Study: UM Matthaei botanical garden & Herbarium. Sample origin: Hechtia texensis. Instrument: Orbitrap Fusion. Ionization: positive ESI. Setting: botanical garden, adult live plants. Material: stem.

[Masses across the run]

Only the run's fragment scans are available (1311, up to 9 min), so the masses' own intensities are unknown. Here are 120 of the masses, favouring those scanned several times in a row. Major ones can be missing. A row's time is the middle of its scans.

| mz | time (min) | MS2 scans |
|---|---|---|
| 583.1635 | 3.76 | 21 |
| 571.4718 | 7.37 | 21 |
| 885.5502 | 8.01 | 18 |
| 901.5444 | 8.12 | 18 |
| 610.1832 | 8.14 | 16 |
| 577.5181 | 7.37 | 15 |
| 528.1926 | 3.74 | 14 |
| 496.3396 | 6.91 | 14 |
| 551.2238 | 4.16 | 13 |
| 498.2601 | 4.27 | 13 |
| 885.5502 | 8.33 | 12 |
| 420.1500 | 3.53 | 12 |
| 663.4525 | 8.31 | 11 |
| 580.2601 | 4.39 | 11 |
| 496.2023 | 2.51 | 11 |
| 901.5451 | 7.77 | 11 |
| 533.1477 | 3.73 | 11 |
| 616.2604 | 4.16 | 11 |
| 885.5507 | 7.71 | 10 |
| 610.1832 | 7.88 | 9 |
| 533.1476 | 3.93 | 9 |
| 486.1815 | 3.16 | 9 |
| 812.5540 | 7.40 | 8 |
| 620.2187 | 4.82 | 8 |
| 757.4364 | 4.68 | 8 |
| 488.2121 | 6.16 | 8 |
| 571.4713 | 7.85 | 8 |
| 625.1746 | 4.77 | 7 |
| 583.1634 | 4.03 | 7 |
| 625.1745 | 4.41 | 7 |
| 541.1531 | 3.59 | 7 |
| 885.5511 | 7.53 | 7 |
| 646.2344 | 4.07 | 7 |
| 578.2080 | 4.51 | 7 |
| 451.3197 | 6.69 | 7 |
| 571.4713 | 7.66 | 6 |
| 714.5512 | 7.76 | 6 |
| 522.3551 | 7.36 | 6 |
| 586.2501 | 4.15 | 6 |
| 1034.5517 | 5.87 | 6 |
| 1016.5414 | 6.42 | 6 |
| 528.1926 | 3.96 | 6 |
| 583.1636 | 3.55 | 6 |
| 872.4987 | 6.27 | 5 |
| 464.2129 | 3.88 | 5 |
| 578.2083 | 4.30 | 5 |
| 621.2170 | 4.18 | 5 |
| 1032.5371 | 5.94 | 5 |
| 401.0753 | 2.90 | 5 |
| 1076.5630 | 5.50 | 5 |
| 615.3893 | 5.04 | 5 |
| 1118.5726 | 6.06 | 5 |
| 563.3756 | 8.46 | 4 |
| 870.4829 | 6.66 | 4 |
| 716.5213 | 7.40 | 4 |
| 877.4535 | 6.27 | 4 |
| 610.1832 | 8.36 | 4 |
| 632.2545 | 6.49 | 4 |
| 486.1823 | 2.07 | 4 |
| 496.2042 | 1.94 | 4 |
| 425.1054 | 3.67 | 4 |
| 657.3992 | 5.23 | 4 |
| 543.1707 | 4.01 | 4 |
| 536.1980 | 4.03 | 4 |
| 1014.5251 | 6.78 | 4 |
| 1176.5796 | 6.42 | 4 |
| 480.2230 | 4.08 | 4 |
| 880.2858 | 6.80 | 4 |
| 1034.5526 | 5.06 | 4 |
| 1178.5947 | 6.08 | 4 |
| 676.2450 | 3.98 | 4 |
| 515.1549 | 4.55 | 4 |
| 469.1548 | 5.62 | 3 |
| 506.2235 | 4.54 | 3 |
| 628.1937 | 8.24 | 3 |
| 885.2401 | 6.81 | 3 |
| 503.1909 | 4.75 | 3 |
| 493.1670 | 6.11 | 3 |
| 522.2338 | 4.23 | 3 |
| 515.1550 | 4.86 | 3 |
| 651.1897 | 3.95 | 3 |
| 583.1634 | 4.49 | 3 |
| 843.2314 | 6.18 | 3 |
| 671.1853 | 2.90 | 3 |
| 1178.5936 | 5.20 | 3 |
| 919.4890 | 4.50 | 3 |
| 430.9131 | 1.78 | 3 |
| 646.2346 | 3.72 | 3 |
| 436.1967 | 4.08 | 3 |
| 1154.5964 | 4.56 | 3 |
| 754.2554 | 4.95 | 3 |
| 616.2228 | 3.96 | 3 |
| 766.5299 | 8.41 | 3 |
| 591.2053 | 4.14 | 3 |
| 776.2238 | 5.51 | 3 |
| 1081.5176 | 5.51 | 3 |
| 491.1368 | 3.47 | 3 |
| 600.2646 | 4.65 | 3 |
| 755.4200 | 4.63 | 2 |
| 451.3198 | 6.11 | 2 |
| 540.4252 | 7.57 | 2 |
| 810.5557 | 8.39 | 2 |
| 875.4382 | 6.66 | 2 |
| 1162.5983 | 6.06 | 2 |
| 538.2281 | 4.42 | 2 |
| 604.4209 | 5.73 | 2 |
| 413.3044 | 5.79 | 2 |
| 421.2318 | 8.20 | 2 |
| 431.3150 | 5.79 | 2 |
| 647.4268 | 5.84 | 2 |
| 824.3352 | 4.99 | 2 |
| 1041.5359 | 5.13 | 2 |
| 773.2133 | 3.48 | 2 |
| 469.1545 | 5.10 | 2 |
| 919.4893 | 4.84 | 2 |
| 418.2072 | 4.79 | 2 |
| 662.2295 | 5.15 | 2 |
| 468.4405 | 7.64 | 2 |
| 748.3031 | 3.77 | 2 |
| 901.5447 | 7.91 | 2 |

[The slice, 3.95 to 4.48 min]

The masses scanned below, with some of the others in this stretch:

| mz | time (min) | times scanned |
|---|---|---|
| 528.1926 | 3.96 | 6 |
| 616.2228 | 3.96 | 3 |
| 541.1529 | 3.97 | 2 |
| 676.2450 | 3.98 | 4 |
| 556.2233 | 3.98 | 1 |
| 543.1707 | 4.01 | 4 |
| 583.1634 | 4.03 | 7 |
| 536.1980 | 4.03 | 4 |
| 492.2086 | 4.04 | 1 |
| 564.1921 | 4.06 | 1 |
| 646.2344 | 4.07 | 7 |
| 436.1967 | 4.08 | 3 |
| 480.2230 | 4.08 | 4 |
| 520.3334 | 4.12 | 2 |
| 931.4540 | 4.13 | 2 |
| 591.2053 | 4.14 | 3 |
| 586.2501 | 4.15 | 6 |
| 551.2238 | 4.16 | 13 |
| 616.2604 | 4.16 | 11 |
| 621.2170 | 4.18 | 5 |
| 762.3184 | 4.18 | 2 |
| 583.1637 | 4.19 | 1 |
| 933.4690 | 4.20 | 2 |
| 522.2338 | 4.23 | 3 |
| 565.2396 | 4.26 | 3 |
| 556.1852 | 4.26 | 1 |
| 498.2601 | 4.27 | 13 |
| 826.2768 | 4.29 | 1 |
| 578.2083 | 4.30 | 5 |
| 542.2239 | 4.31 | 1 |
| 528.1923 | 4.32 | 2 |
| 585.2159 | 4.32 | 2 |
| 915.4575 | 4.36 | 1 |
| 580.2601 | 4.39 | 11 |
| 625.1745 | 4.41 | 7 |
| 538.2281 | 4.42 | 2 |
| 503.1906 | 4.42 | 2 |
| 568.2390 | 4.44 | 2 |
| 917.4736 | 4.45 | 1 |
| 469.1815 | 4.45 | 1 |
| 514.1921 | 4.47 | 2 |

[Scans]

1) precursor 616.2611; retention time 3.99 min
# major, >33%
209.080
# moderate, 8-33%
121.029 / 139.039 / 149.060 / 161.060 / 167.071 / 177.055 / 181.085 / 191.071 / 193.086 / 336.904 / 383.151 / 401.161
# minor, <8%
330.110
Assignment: [M+NH4]+ of C28H38O14; a weak lead is COc1cc(C(O)C(COC2OC(CO)C(O)C(O)C2O)Oc2c(OC)cc(C=CCO)cc2OC)cc(OC)c1O or something close to it. Estimated probability 0.52.
Assigned peaks: 121.029: C7H5O2+ | 139.039: C7H7O3+ | 149.060: C9H9O2+ | 161.060: C10H9O2+ | 167.071: C9H11O3+ | 177.055: C10H9O3+ | 181.085: C10H13O3+ | 191.071: C11H11O3+ | 193.086: C11H13O3+ | 209.080: C11H13O4+

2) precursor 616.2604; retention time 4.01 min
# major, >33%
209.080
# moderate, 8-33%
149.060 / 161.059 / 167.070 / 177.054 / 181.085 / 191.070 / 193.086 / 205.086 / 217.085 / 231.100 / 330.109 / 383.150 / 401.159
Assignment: [M+NH4]+ of C28H38O14; a weak lead is COc1cc(C(O)C(COC2OC(CO)C(O)C(O)C2O)Oc2c(OC)cc(C=CCO)cc2OC)cc(OC)c1O or something close to it. Estimated probability 0.52.
Assigned peaks: 149.060: C9H9O2+ | 161.059: C10H9O2+ | 167.070: C9H11O3+ | 177.054: C10H9O3+ | 181.085: C10H13O3+ | 191.070: C11H11O3+ | 193.086: C11H13O3+ | 205.086: C12H13O3+ | 209.080: C11H13O4+

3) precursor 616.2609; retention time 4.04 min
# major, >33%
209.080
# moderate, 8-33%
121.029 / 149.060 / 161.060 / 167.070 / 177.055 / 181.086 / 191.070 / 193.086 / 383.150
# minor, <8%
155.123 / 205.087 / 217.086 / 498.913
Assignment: [M+NH4]+ of C28H38O14; a weak lead is COc1cc(C(O)C(COC2OC(CO)C(O)C(O)C2O)Oc2c(OC)cc(C=CCO)cc2OC)cc(OC)c1O or something close to it. Estimated probability 0.52.
Assigned peaks: 121.029: C7H5O2+ | 149.060: C9H9O2+ | 161.060: C10H9O2+ | 167.070: C9H11O3+ | 177.055: C10H9O3+ | 181.086: C10H13O3+ | 191.070: C11H11O3+ | 193.086: C11H13O3+ | 205.087: C12H13O3+ | 209.080: C11H13O4+ | 217.086: C13H13O3+

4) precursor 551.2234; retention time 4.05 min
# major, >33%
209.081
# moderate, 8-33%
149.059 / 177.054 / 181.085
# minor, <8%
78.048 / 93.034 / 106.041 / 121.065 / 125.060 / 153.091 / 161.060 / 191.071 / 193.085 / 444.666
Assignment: Tentative composition C26H35N2O11+. Another ion of the same compound would help confirm this. Estimated probability 0.54.
Assigned peaks: 149.059: C9H9O2+ | 153.091: C9H13O2+ | 161.060: C10H9O2+ | 177.054: C10H9O3+ | 181.085: C10H13O3+ | 191.071: C11H11O3+ | 193.085: C11H13O3+ | 209.081: C11H13O4+

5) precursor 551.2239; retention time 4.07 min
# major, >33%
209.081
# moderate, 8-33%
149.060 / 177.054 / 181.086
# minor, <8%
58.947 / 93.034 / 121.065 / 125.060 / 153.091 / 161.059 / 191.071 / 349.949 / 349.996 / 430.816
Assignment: Tentative formulas, best first: C26H35N2O11+ 0.21; C29H36NaO9+ 0.21. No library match.

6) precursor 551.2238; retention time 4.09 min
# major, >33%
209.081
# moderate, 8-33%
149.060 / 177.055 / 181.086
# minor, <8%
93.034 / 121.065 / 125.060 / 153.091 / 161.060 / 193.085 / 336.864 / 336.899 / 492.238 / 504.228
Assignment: Low-mass fragments fit 93.034 C6H5O+. Tentative formulas, best first: C26H35N2O11+ 0.20. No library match.

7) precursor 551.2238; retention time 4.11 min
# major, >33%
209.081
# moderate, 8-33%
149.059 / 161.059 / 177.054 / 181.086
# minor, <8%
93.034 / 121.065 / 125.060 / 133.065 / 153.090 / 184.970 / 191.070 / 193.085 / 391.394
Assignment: Tentative formulas, best first: C29H36NaO9+ 0.38; C26H35N2O11+ 0.14. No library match.

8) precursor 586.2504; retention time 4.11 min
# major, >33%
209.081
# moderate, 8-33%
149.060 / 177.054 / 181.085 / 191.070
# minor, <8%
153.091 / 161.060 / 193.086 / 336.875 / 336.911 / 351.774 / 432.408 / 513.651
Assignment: [M+NH4]+ of C27H36O13; a weak lead is Citrusin B, COc1cc(C(O)C(CO)Oc2c(OC)cc(C=CCO)cc2OC)ccc1OC1OC(CO)C(O)C(O)C1O or something close to it. Estimated probability 0.52.
Assigned peaks: 149.060: C9H9O2+ | 153.091: C9H13O2+ | 161.060: C10H9O2+ | 177.054: C10H9O3+ | 181.085: C10H13O3+ | 191.070: C11H11O3+ | 193.086: C11H13O3+ | 209.081: C11H13O4+
Possible structures for C27H36O13 [M+NH4]+ (probability): Citrusin B, COc1cc(C(O)C(CO)Oc2c(OC)cc(C=CCO)cc2OC)ccc1OC1OC(CO)C(O)C(O)C1O 30% | Guaiacylglycerol beta-sinapyl ether 7-O-glucoside, COc1cc(C(OC2OC(CO)C(O)C(O)C2O)C(CO)Oc2c(OC)cc(C=CCO)cc2OC)ccc1O 11% | COc1cc(C(O)C(CO)Oc2c(OC)cc(C=CCOC3OC(CO)C(O)C(O)C3O)cc2OC)ccc1O 3% | not listed 56%

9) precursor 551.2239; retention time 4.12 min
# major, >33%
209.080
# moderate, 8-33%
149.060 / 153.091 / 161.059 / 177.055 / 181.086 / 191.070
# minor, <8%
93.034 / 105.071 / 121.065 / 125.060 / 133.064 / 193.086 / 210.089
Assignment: Low-mass fragments fit 93.034 C6H5O+. Tentative formulas, best first: C29H36NaO9+ 0.37; C26H35N2O11+ 0.22. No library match.

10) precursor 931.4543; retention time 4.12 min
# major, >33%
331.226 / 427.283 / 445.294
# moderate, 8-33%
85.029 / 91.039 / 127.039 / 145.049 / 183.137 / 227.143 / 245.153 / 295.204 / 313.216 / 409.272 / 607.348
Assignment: C45H71O20+; most likely C45H70O20 as [M+H]+. No structure assigned. Estimated probability 0.82. Class: Steroids and steroid derivatives.
Assigned peaks: 85.029: C4H5O2+ | 91.039: C3H7O3+ | 127.039: C6H7O3+ | 145.049: C6H9O4+ | 183.137: C11H19O2+ | 227.143: C16H19O+ | 245.153: C16H21O2+ | 295.204: C21H27O+ | 313.216: C21H29O2+ | 331.226: C21H31O3+ | 427.283: C27H39O4+ | 445.294: C27H41O5+ | 607.348: C33H51O10+

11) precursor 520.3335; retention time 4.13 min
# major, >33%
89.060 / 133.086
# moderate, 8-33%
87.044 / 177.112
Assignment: undecaethylene glycol, OCCOCCOCCOCCOCCOCCOCCOCCOCCOCCOCCO; C22H46O12, [M+NH4]+. No standard was run. Estimated probability 0.96. Class: Organooxygen compounds.
Assigned peaks: 87.044: C4H7O2+ | 89.060: C4H9O2+ from *CCOCCO | 133.086: C6H13O3+ from *CCOCCOCCO | 177.112: C8H17O4+ from *CCOCCOCCOCCO
Possible structures for C22H46O12 [M+NH4]+ (probability): undecaethylene glycol, OCCOCCOCCOCCOCCOCCOCCOCCOCCOCCOCCO 96% | not listed 4%

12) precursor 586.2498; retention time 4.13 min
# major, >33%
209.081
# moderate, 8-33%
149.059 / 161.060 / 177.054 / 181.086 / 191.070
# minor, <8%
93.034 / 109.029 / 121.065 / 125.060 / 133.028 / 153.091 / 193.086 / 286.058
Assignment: [M+NH4]+ of C27H36O13; a weak lead is Citrusin B, COc1cc(C(O)C(CO)Oc2c(OC)cc(C=CCO)cc2OC)ccc1OC1OC(CO)C(O)C(O)C1O or something close to it. Estimated probability 0.52.
Assigned peaks: 93.034: C6H5O+ | 149.059: C9H9O2+ | 153.091: C9H13O2+ | 161.060: C10H9O2+ | 177.054: C10H9O3+ | 181.086: C10H13O3+ | 191.070: C11H11O3+ | 193.086: C11H13O3+ | 209.081: C11H13O4+
Possible structures for C27H36O13 [M+NH4]+ (probability): Citrusin B, COc1cc(C(O)C(CO)Oc2c(OC)cc(C=CCO)cc2OC)ccc1OC1OC(CO)C(O)C(O)C1O 30% | Guaiacylglycerol beta-sinapyl ether 7-O-glucoside, COc1cc(C(OC2OC(CO)C(O)C(O)C2O)C(CO)Oc2c(OC)cc(C=CCO)cc2OC)ccc1O 11% | COc1cc(C(O)C(CO)Oc2c(OC)cc(C=CCOC3OC(CO)C(O)C(O)C3O)cc2OC)ccc1O 3% | not listed 56%

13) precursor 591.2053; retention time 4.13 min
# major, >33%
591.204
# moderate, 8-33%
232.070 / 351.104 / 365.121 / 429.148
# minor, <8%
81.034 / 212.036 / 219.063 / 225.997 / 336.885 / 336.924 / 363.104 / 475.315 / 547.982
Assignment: Comes out with scan 8, and the two masses fit one molecule, C27H36O13, as [M+NH4]+ there and [M+Na]+ here. The ion is then C27H36NaO13+.
Assigned peaks: 81.034: C5H5O+ | 219.063: C10H12NaO4+ | 232.070: C11H13NaO4+• | 351.104: C15H20NaO8+ | 363.104: C16H20NaO8+ | 365.121: C16H22NaO8+ | 591.204: precursor
Possible structures for C27H36O13 [M+Na]+ (probability): COc1cc(C(=O)C(CO)Oc2c(OC)cc(CCCO)cc2OC)ccc1OC1OC(CO)C(O)C(O)C1O (in silico) 17% | not listed 83%

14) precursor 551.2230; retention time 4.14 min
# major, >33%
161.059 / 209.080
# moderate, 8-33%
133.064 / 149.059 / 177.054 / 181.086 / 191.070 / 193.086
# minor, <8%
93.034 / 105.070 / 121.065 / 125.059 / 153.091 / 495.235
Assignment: Tentative formulas, best first: C26H35N2O11+ 0.26; C22H41NaO12P+ 0.24; C29H36NaO9+ 0.11. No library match.

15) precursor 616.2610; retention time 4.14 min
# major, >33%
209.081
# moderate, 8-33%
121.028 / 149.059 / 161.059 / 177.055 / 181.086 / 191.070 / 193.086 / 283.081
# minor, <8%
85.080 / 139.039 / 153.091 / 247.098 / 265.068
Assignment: [M+NH4]+ of C28H38O14; a weak lead is COc1cc(C=CCO)cc(OC)c1OC(CO)C(O)c1cc(OC)c(OC2OC(CO)C(O)C(O)C2O)c(OC)c1 or something close to it. Estimated probability 0.52.
Assigned peaks: 121.028: C7H5O2+ | 139.039: C7H7O3+ | 149.059: C9H9O2+ | 161.059: C10H9O2+ | 177.055: C10H9O3+ | 181.086: C10H13O3+ | 191.070: C11H11O3+ | 193.086: C11H13O3+ | 209.081: C11H13O4+ | 283.081: C13H15O7+
Possible structures for C28H38O14 [M+NH4]+ (probability): COc1cc(C=CCO)cc(OC)c1OC(CO)C(O)c1cc(OC)c(OC2OC(CO)C(O)C(O)C2O)c(OC)c1 11% | COc1cc(C(O)C(COC2OC(CO)C(O)C(O)C2O)Oc2c(OC)cc(C=CCO)cc2OC)cc(OC)c1O 9% | COc1cc(C(O)C(CO)Oc2c(OC)cc(C=CCOC3OC(CO)C(O)C(O)C3O)cc2OC)cc(OC)c1O 4% | COc1cc(C(O)C(COC2C(O)OC(CO)C(O)C2O)Oc2c(OC)cc(C=CCO)cc2OC)cc(OC)c1O 3% | not listed 73%

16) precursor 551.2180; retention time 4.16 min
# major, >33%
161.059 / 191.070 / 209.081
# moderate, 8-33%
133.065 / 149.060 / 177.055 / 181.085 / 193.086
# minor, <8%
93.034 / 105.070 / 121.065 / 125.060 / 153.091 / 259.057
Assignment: Tentative formulas, best first: C33H31N2O6+ 0.18. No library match.

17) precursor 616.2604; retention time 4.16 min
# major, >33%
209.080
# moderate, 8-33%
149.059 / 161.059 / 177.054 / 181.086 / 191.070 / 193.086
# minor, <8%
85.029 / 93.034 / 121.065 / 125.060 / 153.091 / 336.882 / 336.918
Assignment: [M+NH4]+ of C28H38O14; a weak lead is COc1cc(C=CCO)cc(OC)c1OC(CO)C(O)c1cc(OC)c(OC2OC(CO)C(O)C(O)C2O)c(OC)c1 or something close to it. Estimated probability 0.52. Class: Lignan glycosides.
Assigned peaks: 93.034: C6H5O+ | 149.059: C9H9O2+ | 153.091: C9H13O2+ | 161.059: C10H9O2+ | 177.054: C10H9O3+ | 181.086: C10H13O3+ | 191.070: C11H11O3+ | 193.086: C11H13O3+ | 209.080: C11H13O4+
Possible structures for C28H38O14 [M+NH4]+ (probability): COc1cc(C=CCO)cc(OC)c1OC(CO)C(O)c1cc(OC)c(OC2OC(CO)C(O)C(O)C2O)c(OC)c1 11% | COc1cc(C(O)C(COC2OC(CO)C(O)C(O)C2O)Oc2c(OC)cc(C=CCO)cc2OC)cc(OC)c1O 9% | COc1cc(C(O)C(CO)Oc2c(OC)cc(C=CCOC3OC(CO)C(O)C(O)C3O)cc2OC)cc(OC)c1O 4% | COc1cc(C(O)C(COC2C(O)OC(CO)C(O)C2O)Oc2c(OC)cc(C=CCO)cc2OC)cc(OC)c1O 3% | not listed 73%

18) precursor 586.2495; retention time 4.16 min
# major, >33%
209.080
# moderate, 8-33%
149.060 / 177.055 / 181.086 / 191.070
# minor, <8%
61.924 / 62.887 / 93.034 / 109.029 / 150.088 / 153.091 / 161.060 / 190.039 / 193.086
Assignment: [M+NH4]+ of C27H36O13; a weak lead is Citrusin B, COc1cc(C(O)C(CO)Oc2c(OC)cc(C=CCO)cc2OC)ccc1OC1OC(CO)C(O)C(O)C1O or something close to it. Estimated probability 0.52.
Assigned peaks: 93.034: C6H5O+ | 109.029: C6H5O2+ | 149.060: C9H9O2+ | 153.091: C9H13O2+ | 161.060: C10H9O2+ | 177.055: C10H9O3+ | 181.086: C10H13O3+ | 191.070: C11H11O3+ | 193.086: C11H13O3+ | 209.080: C11H13O4+
Possible structures for C27H36O13 [M+NH4]+ (probability): Citrusin B, COc1cc(C(O)C(CO)Oc2c(OC)cc(C=CCO)cc2OC)ccc1OC1OC(CO)C(O)C(O)C1O 30% | Guaiacylglycerol beta-sinapyl ether 7-O-glucoside, COc1cc(C(OC2OC(CO)C(O)C(O)C2O)C(CO)Oc2c(OC)cc(C=CCO)cc2OC)ccc1O 11% | COc1cc(C(O)C(CO)Oc2c(OC)cc(C=CCOC3OC(CO)C(O)C(O)C3O)cc2OC)ccc1O 3% | not listed 56%

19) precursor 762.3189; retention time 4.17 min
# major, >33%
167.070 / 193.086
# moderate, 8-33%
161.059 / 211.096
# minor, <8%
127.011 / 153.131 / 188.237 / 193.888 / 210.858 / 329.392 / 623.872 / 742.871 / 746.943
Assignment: C34H52NO18+; most likely C34H48O18 as [M+NH4]+. No structure assigned. Estimated probability 1.00.
Assigned peaks: 161.059: C10H9O2+ | 167.070: C9H11O3+ | 193.086: C11H13O3+ | 211.096: C11H15O4+
Possible structures for C34H48O18 [M+NH4]+ (probability): COc1cc(C=CCO)cc(OC)c1OC(COC1OC(CO)C(O)C(O)C1O)Cc1cc(OC)c(OC2OC(CO)C(O)C(O)C2O)c(OC)c1 7% | COc1cc(C=CCOC2OC(CO)C(O)C(O)C2O)cc(OC)c1OC(CO)Cc1cc(OC)c(OC2OC(CO)C(O)C(O)C2O)c(OC)c1 (in silico) 3% | not listed 90%

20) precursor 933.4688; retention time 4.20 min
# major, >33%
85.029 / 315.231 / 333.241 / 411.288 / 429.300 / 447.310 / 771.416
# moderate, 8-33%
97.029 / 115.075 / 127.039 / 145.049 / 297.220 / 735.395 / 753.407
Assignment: C45H73O20+; most likely C45H72O20 as [M+H]+. No structure assigned. Estimated probability 0.94.
Assigned peaks: 85.029: C4H5O2+ | 97.029: C5H5O2+ | 115.075: C6H11O2+ | 127.039: C6H7O3+ | 145.049: C6H9O4+ | 297.220: C21H29O+ | 315.231: C21H31O2+ | 333.241: C21H33O3+ | 411.288: C27H39O3+ | 429.300: C27H41O4+ | 447.310: C27H43O5+ | 735.395: C39H59O13+ (C6H14O7 lost) | 753.407: C39H61O14+ (C6H12O6 lost) | 771.416: C39H63O15+ (C6H10O5 lost)

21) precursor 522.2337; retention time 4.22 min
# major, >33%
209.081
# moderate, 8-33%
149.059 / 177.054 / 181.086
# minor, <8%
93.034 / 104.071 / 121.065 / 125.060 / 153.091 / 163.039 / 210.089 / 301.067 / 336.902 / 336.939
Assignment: C26H36NO10+; most likely C26H32O10 as [M+NH4]+. No structure assigned. Estimated probability 0.95.
Assigned peaks: 149.059: C9H9O2+ | 153.091: C9H13O2+ | 177.054: C10H9O3+ | 181.086: C10H13O3+ | 209.081: C11H13O4+

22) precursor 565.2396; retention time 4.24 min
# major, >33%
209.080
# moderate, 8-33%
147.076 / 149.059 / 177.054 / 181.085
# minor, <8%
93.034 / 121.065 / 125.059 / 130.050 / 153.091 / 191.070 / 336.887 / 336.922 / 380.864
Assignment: Low-mass fragments fit 147.076 C5H11N2O3+, 130.050 C5H8NO3+. Tentative formulas, best first: C27H37N2O11+ 0.19. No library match.

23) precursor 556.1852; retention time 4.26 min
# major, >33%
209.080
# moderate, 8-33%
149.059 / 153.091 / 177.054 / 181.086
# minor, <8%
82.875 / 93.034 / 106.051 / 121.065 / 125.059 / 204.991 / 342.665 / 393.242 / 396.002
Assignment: Tentative composition C25H34NO11S+. Estimated probability 0.53.
Assigned peaks: 93.034: C6H5O+ | 149.059: C9H9O2+ | 153.091: C9H13O2+ | 177.054: C10H9O3+ | 181.086: C10H13O3+ | 209.080: C11H13O4+

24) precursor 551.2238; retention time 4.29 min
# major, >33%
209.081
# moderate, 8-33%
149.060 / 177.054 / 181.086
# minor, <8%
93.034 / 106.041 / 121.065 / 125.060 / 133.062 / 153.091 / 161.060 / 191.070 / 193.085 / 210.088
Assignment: Tentative formulas, best first: C29H36NaO9+ 0.31; C26H35N2O11+ 0.25. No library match.

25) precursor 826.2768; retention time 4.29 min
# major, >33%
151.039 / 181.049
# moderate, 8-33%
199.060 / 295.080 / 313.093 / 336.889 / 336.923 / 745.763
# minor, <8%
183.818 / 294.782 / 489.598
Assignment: Tentative composition C37H48NO20+. Estimated probability 0.68.
Assigned peaks: 151.039: C8H7O3+ | 181.049: C9H9O4+ | 199.060: C9H11O5+ | 313.093: C14H17O8+

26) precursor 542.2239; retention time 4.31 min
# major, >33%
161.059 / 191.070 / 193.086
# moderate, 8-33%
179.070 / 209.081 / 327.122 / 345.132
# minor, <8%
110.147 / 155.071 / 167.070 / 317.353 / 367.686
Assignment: C25H36NO12+; most likely C25H32O12 as [M+NH4]+. No structure assigned. Estimated probability 0.98.
Assigned peaks: 155.071: C8H11O3+ | 161.059: C10H9O2+ | 167.070: C9H11O3+ | 179.070: C10H11O3+ | 191.070: C11H11O3+ | 193.086: C11H13O3+ | 209.081: C11H13O4+ | 345.132: C19H21O6+ (C6H15NO6 lost)

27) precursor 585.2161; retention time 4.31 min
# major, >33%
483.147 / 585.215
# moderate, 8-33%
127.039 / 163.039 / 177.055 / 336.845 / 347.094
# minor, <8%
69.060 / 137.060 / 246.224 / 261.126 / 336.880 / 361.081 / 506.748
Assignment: C25H38NaO14+; most likely C25H38O14 as [M+Na]+. No structure assigned. Estimated probability 0.95.
Assigned peaks: 127.039: C6H7O3+ | 137.060: C8H9O2+ | 163.039: C9H7O3+ | 177.055: C10H9O3+ | 347.094: C12H20NaO10+ | 483.147: C20H28NaO12+ (C5H10O2 lost) | 585.215: precursor

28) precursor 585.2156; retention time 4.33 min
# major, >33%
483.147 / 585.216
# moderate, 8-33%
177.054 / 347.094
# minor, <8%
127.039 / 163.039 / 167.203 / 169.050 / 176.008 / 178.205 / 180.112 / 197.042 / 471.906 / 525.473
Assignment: C25H38NaO14+; most likely C25H38O14 as [M+Na]+. No structure assigned. Estimated probability 0.95.
Assigned peaks: 127.039: C6H7O3+ | 163.039: C9H7O3+ | 169.050: C8H9O4+ | 177.054: C10H9O3+ | 197.042: C7H10NaO5+ | 347.094: C12H20NaO10+ | 483.147: C20H28NaO12+ (C5H10O2 lost) | 585.216: precursor

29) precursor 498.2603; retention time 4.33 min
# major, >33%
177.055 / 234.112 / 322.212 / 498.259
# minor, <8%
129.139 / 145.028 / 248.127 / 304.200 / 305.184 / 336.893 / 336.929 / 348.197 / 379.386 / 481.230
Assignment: C27H35N3O6, [M+H]+: Di-feruloyl-spermidine or an isomer (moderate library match). COc1cc(C=CC(=O)NCCCCNCCCNC(=O)C=Cc2ccc(O)c(OC)c2)ccc1O.
Assigned peaks: 145.028: C9H5O2+ | 177.055: C10H9O3+ | 234.112: C13H16NO3+ | 322.212: C17H28N3O3+ (C10H8O3 lost) | 498.259: precursor

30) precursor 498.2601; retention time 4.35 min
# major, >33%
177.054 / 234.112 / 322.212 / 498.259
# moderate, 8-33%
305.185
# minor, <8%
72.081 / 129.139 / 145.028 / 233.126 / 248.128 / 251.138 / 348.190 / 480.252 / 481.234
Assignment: Level 2: Di-feruloyl-spermidine | C27H35N3O6 | [M+H]+ | COc1cc(C=CC(=O)NCCCCNCCCNC(=O)C=Cc2ccc(O)c(OC)c2)ccc1O. Compound class: Benzenoids > Phenols.
Assigned peaks: 145.028: C9H5O2+ | 177.054: C10H9O3+ feruloyl acylium | 234.112: C13H16NO3+ from *CCCNC(=O)C=Cc1ccc(O)c(OC)c1 | 305.185: C17H25N2O3+ (C10H11NO3 lost) | 322.212: C17H28N3O3+ (C10H8O3 lost) | 498.259: precursor

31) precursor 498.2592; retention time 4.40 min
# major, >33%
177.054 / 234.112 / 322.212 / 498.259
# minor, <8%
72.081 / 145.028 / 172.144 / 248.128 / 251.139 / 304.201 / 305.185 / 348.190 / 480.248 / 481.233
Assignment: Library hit: Di-feruloyl-spermidine; C27H35N3O6; [M+H]+; O=C(C=Cc1ccc(O)c(OC)c1)NCCCCNCCCNC(=O)C=Cc1ccc(O)c(OC)c1. (Benzenoids > Phenols).
Assigned peaks: 145.028: C9H5O2+ | 177.054: C10H9O3+ feruloyl acylium | 234.112: C13H16NO3+ from *CCCNC(=O)C=Cc1ccc(O)c(OC)c1 | 305.185: C17H25N2O3+ (C10H11NO3 lost) | 322.212: C17H28N3O3+ (C10H8O3 lost) | 498.259: precursor

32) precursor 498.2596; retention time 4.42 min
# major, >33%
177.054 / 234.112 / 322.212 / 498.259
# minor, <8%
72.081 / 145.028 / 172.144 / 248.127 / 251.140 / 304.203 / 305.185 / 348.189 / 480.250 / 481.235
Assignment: Level 2: Di-feruloyl-spermidine | C27H35N3O6 | [M+H]+ | COc1cc(C=CC(=O)NCCCCNCCCNC(=O)C=Cc2ccc(O)c(OC)c2)ccc1O.
Assigned peaks: 145.028: C9H5O2+ | 177.054: C10H9O3+ feruloyl acylium | 234.112: C13H16NO3+ from *CCCNC(=O)C=Cc1ccc(O)c(OC)c1 | 305.185: C17H25N2O3+ (C10H11NO3 lost) | 322.212: C17H28N3O3+ (C10H8O3 lost) | 498.259: precursor

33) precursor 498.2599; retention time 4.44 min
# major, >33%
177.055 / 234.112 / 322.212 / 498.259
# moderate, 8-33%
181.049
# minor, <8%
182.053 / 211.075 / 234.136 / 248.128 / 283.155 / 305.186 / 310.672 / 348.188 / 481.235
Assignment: [M+H]+ of C27H35N3O6: Di-feruloyl-spermidine, COc1cc(C=CC(=O)NCCCCNCCCNC(=O)C=Cc2ccc(O)c(OC)c2)ccc1O, or an isomer much like it. Estimated probability 0.96. Class: Phenols.
Assigned peaks: 177.055: C10H9O3+ | 181.049: C9H9O4+ | 211.075: C14H11O2+ | 234.112: C13H16NO3+ | 248.128: C14H18NO3+ | 283.155: C15H23O5+ | 305.186: C17H25N2O3+ (C10H11NO3 lost) | 322.212: C17H28N3O3+ (C10H8O3 lost) | 481.235: C27H33N2O6+ (NH3 lost) | 498.259: precursor
Possible structures for C27H35N3O6 [M+H]+ (probability): Di-feruloyl-spermidine, COc1cc(C=CC(=O)NCCCCNCCCNC(=O)C=Cc2ccc(O)c(OC)c2)ccc1O 41% | COc1cc(C=CC(=O)NCCCN(CCCCN)C(=O)C=Cc2ccc(O)c(OC)c2)ccc1O 14% | COc1cc(C=CC(=O)NCCCCN(CCCN)C(=O)C=Cc2ccc(O)c(OC)c2)ccc1O 10% | not listed 35%

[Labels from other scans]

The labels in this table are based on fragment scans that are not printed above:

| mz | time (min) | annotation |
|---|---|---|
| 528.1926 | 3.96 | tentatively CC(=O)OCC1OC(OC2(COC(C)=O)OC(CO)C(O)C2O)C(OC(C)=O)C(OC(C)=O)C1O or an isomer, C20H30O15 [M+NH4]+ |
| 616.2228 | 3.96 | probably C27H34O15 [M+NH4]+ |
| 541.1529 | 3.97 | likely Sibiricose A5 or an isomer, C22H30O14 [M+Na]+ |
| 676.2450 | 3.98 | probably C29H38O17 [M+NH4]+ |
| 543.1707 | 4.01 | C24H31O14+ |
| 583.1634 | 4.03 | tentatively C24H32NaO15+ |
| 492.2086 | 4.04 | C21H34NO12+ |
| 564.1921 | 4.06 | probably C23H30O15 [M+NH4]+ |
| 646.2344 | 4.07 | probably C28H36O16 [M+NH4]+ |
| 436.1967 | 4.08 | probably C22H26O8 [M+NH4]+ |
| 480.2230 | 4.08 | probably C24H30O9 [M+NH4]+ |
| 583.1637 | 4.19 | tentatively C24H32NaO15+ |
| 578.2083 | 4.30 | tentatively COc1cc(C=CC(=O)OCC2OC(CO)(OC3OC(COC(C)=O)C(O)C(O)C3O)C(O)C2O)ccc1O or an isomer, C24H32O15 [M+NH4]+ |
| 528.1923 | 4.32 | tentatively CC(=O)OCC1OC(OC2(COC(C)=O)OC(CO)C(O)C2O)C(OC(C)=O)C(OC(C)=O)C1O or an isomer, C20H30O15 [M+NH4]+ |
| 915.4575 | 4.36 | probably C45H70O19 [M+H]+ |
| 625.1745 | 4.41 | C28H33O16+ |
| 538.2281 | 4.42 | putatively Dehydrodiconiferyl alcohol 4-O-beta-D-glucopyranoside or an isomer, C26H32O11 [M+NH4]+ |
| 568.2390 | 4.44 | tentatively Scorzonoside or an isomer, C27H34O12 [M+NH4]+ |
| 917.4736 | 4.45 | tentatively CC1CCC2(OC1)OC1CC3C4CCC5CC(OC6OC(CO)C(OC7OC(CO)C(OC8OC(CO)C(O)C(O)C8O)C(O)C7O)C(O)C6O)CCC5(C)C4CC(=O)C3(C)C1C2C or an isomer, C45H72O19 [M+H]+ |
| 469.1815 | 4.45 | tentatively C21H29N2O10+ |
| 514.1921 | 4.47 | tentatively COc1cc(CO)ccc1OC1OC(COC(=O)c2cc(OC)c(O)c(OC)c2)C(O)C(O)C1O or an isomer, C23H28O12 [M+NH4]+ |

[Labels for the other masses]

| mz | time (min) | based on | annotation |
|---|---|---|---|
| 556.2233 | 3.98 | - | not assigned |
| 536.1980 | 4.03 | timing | probably [M+NH4]+ of the molecule that gives 541.1529 (likely Sibiricose A5 or an isomer) |
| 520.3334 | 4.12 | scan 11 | undecaethylene glycol, C22H46O12 [M+NH4]+, usually a lab contaminant |
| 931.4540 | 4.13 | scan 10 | probably C45H70O20 [M+H]+ |
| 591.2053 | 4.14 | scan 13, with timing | probably [M+Na]+ of the molecule that gives 586.2501 (tentatively Citrusin B or an isomer) |
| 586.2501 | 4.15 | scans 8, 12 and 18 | tentatively Citrusin B or an isomer, C27H36O13 [M+NH4]+ |
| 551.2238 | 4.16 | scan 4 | tentatively C26H35N2O11+ |
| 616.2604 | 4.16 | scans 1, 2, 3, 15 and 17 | tentatively COc1cc(C(O)C(COC2OC(CO)C(O)C(O)C2O)Oc2c(OC)cc(C=CCO)cc2OC)cc(OC)c1O or an isomer, C28H38O14 [M+NH4]+ |
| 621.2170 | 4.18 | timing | probably [M+Na]+ of the molecule that gives 616.2604 (C28H38O14) |
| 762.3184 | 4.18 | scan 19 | probably C34H48O18 [M+NH4]+ |
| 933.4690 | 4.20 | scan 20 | probably C45H72O20 [M+H]+ |
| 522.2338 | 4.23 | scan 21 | probably C26H32O10 [M+NH4]+ |
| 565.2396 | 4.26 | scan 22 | not assigned |
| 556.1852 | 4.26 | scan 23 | tentatively C25H34NO11S+ |
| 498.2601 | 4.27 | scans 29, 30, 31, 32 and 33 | putatively Di-feruloyl-spermidine, C27H35N3O6 [M+H]+ |
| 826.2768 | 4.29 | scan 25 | tentatively C37H48NO20+ |
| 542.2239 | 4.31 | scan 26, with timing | probably C25H32O12 [M+NH4]+, though it may just be [M+2Na-H]+ of the molecule that gives 498.2601 (putatively Di-feruloyl-spermidine) |
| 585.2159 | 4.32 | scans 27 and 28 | probably C25H38O14 [M+Na]+ |
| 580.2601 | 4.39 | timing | probably [M+NH4]+ of the molecule that gives 585.2159 (C25H38O14) |
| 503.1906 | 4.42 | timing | probably [M+H-H2O]+ of the molecule that gives 538.2281 (C26H32O11) |

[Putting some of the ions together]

- At 3.97 min, 2 masses probably come from one molecule, likely Sibiricose A5 or an isomer (C22H30O14): 541.1529 [M+Na]+ and 536.1980 [M+NH4]+.
- At 4.15 min, 2 masses probably come from one molecule, tentatively Citrusin B or an isomer (C27H36O13): 586.2501 [M+NH4]+ and 591.2053 [M+Na]+.
- At 4.16 min, 2 masses probably come from one molecule, tentatively COc1cc(C(O)C(COC2OC(CO)C(O)C(O)C2O)Oc2c(OC)cc(C=CCO)cc2OC)cc(OC)c1O or an isomer (C28H38O14): 616.2604 [M+NH4]+ and 621.2170 [M+Na]+.
- At 4.32 min, 2 masses probably come from one molecule, C25H38O14: 585.2159 [M+Na]+ and 580.2601 [M+NH4]+.
- At 4.42 min, 2 masses probably come from one molecule, putatively Dehydrodiconiferyl alcohol 4-O-beta-D-glucopyranoside or an isomer (C26H32O11): 538.2281 [M+NH4]+ and 503.1906 [M+H-H2O]+.